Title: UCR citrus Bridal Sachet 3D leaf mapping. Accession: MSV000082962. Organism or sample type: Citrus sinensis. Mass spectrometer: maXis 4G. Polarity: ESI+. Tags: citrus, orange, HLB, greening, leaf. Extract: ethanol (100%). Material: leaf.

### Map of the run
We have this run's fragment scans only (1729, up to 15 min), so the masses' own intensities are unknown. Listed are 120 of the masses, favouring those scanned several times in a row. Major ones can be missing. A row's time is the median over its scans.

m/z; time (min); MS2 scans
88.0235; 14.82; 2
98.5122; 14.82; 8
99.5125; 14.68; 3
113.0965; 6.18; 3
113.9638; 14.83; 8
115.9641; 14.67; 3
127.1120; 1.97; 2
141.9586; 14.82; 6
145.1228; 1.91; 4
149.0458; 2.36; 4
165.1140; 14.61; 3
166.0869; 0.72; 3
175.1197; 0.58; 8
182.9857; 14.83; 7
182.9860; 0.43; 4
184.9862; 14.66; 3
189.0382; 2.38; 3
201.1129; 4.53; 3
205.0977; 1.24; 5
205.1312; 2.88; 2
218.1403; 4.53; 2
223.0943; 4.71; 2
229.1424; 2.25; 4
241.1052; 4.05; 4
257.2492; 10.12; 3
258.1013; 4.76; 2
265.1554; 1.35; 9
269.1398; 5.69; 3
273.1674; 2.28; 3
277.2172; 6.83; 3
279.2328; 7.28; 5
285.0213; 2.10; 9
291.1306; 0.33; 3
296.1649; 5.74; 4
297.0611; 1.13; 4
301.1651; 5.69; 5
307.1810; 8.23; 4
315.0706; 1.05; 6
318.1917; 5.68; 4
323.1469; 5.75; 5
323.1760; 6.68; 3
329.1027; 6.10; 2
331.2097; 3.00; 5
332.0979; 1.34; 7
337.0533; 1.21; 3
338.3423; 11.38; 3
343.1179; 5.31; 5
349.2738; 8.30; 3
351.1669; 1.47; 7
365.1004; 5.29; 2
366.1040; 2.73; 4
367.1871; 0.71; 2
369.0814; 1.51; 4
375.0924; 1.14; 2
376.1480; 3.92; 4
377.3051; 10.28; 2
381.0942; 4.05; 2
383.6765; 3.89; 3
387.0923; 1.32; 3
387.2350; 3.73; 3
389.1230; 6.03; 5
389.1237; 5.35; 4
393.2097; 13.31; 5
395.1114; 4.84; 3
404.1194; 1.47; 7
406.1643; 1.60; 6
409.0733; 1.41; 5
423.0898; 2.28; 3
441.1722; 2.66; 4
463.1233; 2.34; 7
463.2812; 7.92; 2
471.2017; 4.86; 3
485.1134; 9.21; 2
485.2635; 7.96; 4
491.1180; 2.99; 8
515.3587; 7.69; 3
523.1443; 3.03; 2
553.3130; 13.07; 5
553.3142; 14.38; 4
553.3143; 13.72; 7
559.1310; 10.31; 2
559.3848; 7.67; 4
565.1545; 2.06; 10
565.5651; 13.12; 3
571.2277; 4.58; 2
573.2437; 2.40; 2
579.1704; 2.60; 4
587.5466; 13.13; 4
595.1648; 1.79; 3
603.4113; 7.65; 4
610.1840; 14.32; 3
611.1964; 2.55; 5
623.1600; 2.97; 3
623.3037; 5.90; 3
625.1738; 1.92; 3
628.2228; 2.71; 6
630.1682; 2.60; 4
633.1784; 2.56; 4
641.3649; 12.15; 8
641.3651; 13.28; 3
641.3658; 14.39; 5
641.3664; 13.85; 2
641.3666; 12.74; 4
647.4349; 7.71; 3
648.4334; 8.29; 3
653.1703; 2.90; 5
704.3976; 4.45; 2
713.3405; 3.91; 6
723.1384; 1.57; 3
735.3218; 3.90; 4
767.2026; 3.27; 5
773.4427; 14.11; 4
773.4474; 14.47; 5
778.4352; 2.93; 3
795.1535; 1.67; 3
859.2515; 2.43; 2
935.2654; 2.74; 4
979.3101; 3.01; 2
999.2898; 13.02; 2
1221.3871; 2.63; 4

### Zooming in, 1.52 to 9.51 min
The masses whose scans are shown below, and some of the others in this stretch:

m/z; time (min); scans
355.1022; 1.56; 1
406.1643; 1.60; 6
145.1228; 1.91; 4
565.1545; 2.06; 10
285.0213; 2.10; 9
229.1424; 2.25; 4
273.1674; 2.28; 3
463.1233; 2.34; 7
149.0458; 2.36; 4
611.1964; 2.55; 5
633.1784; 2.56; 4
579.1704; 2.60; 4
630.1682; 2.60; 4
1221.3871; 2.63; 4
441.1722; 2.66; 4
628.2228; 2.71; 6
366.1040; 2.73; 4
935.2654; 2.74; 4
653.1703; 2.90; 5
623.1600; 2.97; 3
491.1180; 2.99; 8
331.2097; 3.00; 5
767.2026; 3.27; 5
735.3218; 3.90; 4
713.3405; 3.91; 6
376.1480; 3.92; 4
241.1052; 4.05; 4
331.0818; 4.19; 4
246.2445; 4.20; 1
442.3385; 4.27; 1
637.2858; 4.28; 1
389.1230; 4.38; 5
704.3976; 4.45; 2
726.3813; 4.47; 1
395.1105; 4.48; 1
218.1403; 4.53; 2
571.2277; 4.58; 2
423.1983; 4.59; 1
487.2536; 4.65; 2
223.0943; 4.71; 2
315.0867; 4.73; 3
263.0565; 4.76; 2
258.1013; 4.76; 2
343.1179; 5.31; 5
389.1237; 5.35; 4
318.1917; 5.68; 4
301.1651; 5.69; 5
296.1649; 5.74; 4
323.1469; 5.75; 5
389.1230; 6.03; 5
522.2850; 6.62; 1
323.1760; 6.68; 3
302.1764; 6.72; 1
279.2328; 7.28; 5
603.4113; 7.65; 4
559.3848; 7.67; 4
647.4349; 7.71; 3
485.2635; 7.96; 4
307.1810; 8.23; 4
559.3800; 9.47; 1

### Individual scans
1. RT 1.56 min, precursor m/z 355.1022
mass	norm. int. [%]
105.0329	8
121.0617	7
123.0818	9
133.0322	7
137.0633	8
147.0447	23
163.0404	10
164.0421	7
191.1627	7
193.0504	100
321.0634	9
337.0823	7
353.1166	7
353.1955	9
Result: Ion C16H19O9+, likely [M+H]+ of C16H18O9; structure open. Class: Coumarins and derivatives.
Peak formulas, by exact mass: 105.0329 C7H5O+; 147.0447 C9H7O2+; 193.0504 C10H9O4+ (loss of C6H10O5)

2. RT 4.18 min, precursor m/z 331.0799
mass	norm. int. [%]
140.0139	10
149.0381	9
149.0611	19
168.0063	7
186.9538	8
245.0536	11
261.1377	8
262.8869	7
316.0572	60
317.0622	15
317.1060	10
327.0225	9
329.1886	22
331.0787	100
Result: Tentative composition C17H15O7+.

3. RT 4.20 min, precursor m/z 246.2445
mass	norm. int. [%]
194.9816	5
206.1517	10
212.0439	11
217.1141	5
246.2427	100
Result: Tentative composition C14H32NO2+. This scan alone may not settle the call.

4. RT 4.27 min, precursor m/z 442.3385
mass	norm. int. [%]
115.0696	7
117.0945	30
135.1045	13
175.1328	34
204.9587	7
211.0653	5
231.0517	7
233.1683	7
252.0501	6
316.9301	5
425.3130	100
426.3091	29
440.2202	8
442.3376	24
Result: Tentatively PPG (7), CC(O)COC(C)COC(C)COC(C)COC(C)COC(C)COC(C)CO or a related isomer (C21H44O8, [M+NH4]+). Class: Organooxygen compounds.
Peak formulas, by exact mass: 175.1328 C9H19O3+; 425.3130 C21H45O8+ (loss of NH3); 442.3376 C21H48NO8+ (precursor)
Possible structures for C21H44O8 [M+NH4]+ (probability): PPG (7), CC(O)COC(C)COC(C)COC(C)COC(C)COC(C)COC(C)CO (0.22); OCCCOCCCOCCCOCCCOCCCOCCCOCCCO (0.10); CC(O)COCC(C)OCC(C)OCC(C)OCC(C)OCC(C)OCC(C)O (0.05); something else (0.63)

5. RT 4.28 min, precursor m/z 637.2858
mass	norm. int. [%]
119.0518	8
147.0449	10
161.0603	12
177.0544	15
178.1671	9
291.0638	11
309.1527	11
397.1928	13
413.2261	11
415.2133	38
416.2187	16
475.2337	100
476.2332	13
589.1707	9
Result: Ion C32H45O13+, likely [M+H]+ of C32H44O13; structure open. This scan alone may not settle the call.
Peak formulas, by exact mass: 147.0449 C9H7O2+; 161.0603 C10H9O2+; 177.0544 C10H9O3+; 291.0638 C18H11O4+; 309.1527 C13H25O8+; 475.2337 C26H35O8+ (loss of C6H10O5)

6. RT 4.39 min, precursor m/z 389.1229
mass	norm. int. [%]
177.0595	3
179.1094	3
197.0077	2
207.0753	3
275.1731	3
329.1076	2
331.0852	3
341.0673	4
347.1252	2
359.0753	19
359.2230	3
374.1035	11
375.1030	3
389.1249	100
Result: Ion C20H21O8+, likely [M+H]+ of C20H20O8; structure open.

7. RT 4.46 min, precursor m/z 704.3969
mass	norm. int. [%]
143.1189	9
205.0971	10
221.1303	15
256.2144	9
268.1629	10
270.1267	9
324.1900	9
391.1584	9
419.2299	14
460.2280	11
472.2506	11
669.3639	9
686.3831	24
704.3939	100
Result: Ion C34H54N7O9+, likely [M+H]+ of C34H53N7O9; structure open. Class: Carboxylic acids and derivatives. This scan alone may not settle the call.
Peak formulas, by exact mass: 143.1189 C7H15N2O+; 205.0971 C11H13N2O2+; 221.1303 C17H17+; 669.3639 C34H49N6O8+ (loss of H2O + NH3); 686.3831 C34H52N7O8+ (loss of H2O); 704.3939 C34H54N7O9+ (precursor)

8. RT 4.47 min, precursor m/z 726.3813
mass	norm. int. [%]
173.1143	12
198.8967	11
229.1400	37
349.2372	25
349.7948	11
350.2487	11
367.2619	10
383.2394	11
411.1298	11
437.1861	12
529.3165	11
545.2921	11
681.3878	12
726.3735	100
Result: Comes out with scan 7, and together they fit one molecule, C34H53N7O9, as [M+H]+ there and [M+Na]+ here. That would make the ion C34H53N7NaO9+.

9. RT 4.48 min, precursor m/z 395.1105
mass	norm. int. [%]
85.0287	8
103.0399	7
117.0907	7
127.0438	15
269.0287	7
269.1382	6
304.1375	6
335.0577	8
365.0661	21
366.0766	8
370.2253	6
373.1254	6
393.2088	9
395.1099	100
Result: Tentative composition C20H20NaO7+. This scan alone may not settle the call.

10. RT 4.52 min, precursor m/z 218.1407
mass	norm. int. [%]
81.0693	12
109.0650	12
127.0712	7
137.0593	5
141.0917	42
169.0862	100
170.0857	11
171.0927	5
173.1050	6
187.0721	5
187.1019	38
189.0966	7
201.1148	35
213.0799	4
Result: Tentative composition C10H20NO4+. Another ion of the same compound would help confirm this.
Peak formulas, by exact mass: 81.0693 C6H9+ (loss of C4H11NO4); 109.0650 C7H9O+; 137.0593 C8H9O2+; 141.0917 C8H13O2+ (loss of C2H7NO2); 169.0862 C9H13O3+

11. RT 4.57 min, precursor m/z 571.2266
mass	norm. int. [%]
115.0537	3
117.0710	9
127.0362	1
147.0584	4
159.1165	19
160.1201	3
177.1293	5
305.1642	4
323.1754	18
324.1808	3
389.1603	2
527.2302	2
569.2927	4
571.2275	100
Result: Small ions: 159.1165 C12H15+. No confident formula. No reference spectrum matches.

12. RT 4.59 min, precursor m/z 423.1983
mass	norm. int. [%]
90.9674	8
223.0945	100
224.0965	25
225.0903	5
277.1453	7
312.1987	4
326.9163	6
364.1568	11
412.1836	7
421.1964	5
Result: Ion C20H32NaO8+, likely [2M+Na]+ of C10H16O4; structure open. Another ion of the same compound would help confirm this.
Peak formulas, by exact mass: 225.0903 C15H13O2+

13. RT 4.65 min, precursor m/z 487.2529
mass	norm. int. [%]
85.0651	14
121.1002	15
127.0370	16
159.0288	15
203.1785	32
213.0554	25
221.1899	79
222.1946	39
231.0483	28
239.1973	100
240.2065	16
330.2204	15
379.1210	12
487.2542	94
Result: Tentative composition C24H39O10+.
Peak formulas, by exact mass: 85.0651 C5H9O+; 121.1002 C9H13+; 127.0370 C6H7O3+; 159.0288 C6H7O5+; 203.1785 C15H23+; 213.0554 C13H9O3+; 221.1899 C15H25O+; 231.0483 C9H11O7+; 239.1973 C15H27O2+; 487.2542 C24H39O10+ (precursor)

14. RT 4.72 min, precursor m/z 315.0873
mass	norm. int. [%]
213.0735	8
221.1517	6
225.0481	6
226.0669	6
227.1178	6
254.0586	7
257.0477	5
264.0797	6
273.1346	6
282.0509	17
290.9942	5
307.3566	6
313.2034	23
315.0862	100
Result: Composition C17H15O6+; not identified further. This scan alone may not settle the call.

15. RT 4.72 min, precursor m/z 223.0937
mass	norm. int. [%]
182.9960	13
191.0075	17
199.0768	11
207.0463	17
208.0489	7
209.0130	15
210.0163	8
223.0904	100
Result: Reads as siloxane background ion. This scan alone may not settle the call.

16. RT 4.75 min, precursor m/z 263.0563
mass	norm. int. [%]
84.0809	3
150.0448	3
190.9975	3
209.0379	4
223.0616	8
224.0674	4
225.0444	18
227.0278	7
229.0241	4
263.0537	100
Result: Reads as siloxane background ion. This scan alone may not settle the call.

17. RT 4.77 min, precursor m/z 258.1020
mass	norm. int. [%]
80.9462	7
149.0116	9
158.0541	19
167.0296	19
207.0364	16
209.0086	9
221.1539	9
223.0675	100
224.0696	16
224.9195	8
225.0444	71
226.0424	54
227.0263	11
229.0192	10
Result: Reads as siloxane background ion.

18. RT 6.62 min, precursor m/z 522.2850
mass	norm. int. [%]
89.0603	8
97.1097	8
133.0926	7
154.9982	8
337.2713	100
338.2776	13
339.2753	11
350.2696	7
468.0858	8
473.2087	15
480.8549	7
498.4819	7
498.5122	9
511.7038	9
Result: Small ions: 89.0603 C4H9O2+. Formula candidates: C31H40NO6+, score 0.26. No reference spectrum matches.

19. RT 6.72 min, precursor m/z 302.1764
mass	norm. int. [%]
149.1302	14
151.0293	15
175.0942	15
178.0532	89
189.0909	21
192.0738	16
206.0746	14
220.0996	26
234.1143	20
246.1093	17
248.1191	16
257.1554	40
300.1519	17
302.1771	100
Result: Tentative composition C18H24NO3+. This scan alone may not settle the call.

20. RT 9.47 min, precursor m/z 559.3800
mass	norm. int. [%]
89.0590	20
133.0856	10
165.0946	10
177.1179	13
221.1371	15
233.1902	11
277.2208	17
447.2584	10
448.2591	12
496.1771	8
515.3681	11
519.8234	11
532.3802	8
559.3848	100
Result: Tentative composition C30H55O9+. This scan alone may not settle the call.

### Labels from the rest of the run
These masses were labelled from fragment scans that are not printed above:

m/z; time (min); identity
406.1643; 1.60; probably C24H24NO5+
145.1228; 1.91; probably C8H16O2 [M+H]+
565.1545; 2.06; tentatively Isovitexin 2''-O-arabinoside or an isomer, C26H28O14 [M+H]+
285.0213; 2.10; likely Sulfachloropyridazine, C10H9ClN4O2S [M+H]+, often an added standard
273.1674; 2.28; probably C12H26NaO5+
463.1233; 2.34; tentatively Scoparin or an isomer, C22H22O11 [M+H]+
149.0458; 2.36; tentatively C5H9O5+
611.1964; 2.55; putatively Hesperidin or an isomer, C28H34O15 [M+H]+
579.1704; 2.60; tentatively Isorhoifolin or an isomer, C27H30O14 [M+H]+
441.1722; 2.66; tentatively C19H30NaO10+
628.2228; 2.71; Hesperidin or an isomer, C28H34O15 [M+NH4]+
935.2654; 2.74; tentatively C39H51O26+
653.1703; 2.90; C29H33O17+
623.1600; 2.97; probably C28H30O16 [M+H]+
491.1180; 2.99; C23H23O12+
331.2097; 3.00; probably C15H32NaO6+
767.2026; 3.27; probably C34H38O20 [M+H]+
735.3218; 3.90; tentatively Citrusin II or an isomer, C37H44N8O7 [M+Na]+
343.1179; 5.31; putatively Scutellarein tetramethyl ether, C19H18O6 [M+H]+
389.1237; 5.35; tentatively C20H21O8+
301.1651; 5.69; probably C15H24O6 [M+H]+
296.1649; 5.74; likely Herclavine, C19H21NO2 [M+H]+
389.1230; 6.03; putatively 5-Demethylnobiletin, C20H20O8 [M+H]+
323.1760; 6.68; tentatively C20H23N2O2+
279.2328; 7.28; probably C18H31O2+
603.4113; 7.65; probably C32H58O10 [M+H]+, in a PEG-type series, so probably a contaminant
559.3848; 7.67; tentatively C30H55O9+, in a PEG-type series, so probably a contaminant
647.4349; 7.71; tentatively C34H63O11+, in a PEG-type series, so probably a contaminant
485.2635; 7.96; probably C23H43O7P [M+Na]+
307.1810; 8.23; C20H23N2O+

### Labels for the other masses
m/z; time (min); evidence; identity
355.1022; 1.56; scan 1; probably C16H18O9 [M+H]+
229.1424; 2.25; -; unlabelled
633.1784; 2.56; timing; probably [M+Na]+ of the molecule that gives 611.1964 (putatively Hesperidin or an isomer)
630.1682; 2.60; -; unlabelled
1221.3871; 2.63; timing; probably [2M+H]+ of the molecule that gives 628.2228 (Hesperidin or an isomer)
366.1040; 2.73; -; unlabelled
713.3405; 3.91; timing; probably [M+H]+ of the molecule that gives 735.3218 (tentatively Citrusin II or an isomer)
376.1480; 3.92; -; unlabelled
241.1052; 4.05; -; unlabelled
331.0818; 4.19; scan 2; tentatively C17H15O7+
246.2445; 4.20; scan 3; tentatively C14H32NO2+
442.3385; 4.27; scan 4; tentatively PPG (7) or an isomer, C21H44O8 [M+NH4]+, usually a lab contaminant
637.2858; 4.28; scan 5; probably C32H44O13 [M+H]+
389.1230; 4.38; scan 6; probably C20H20O8 [M+H]+
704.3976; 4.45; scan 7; probably C34H53N7O9 [M+H]+
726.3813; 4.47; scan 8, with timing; probably [M+Na]+ of the molecule that gives 704.3976 (C34H53N7O9)
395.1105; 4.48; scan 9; tentatively C20H20NaO7+
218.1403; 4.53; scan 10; tentatively C10H20NO4+
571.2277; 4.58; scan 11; unlabelled
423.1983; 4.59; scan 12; probably C10H16O4 [2M+Na]+
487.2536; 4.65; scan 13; tentatively C24H39O10+
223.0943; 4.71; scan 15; probably a siloxane background ion
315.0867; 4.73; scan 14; probably C17H15O6+
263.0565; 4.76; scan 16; probably a siloxane background ion
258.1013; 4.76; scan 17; probably a siloxane background ion
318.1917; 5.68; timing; probably [M+NH4]+ of the molecule that gives 301.1651 (C15H24O6)
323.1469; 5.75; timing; probably [M+Na]+ of the molecule that gives 301.1651 (C15H24O6)
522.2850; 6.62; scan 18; unlabelled
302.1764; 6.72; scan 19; tentatively C18H24NO3+
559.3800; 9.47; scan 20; tentatively C30H55O9+

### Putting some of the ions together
- At 2.55 min, 2 masses probably come from one molecule, putatively Hesperidin or an isomer (C28H34O15): 611.1964 [M+H]+ and 633.1784 [M+Na]+.
- At 2.71 min, 2 masses probably come from one molecule, Hesperidin or an isomer (C28H34O15): 628.2228 [M+NH4]+ and 1221.3871 [2M+H]+.
- At 3.90 min, 2 masses probably come from one molecule, tentatively Citrusin II or an isomer (C37H44N8O7): 735.3218 [M+Na]+ and 713.3405 [M+H]+.
- At 4.45 min, 2 masses probably come from one molecule, C34H53N7O9: 704.3976 [M+H]+ and 726.3813 [M+Na]+.
- At 5.69 min, 3 masses probably come from one molecule, C15H24O6: 301.1651 [M+H]+, 323.1469 [M+Na]+ and 318.1917 [M+NH4]+.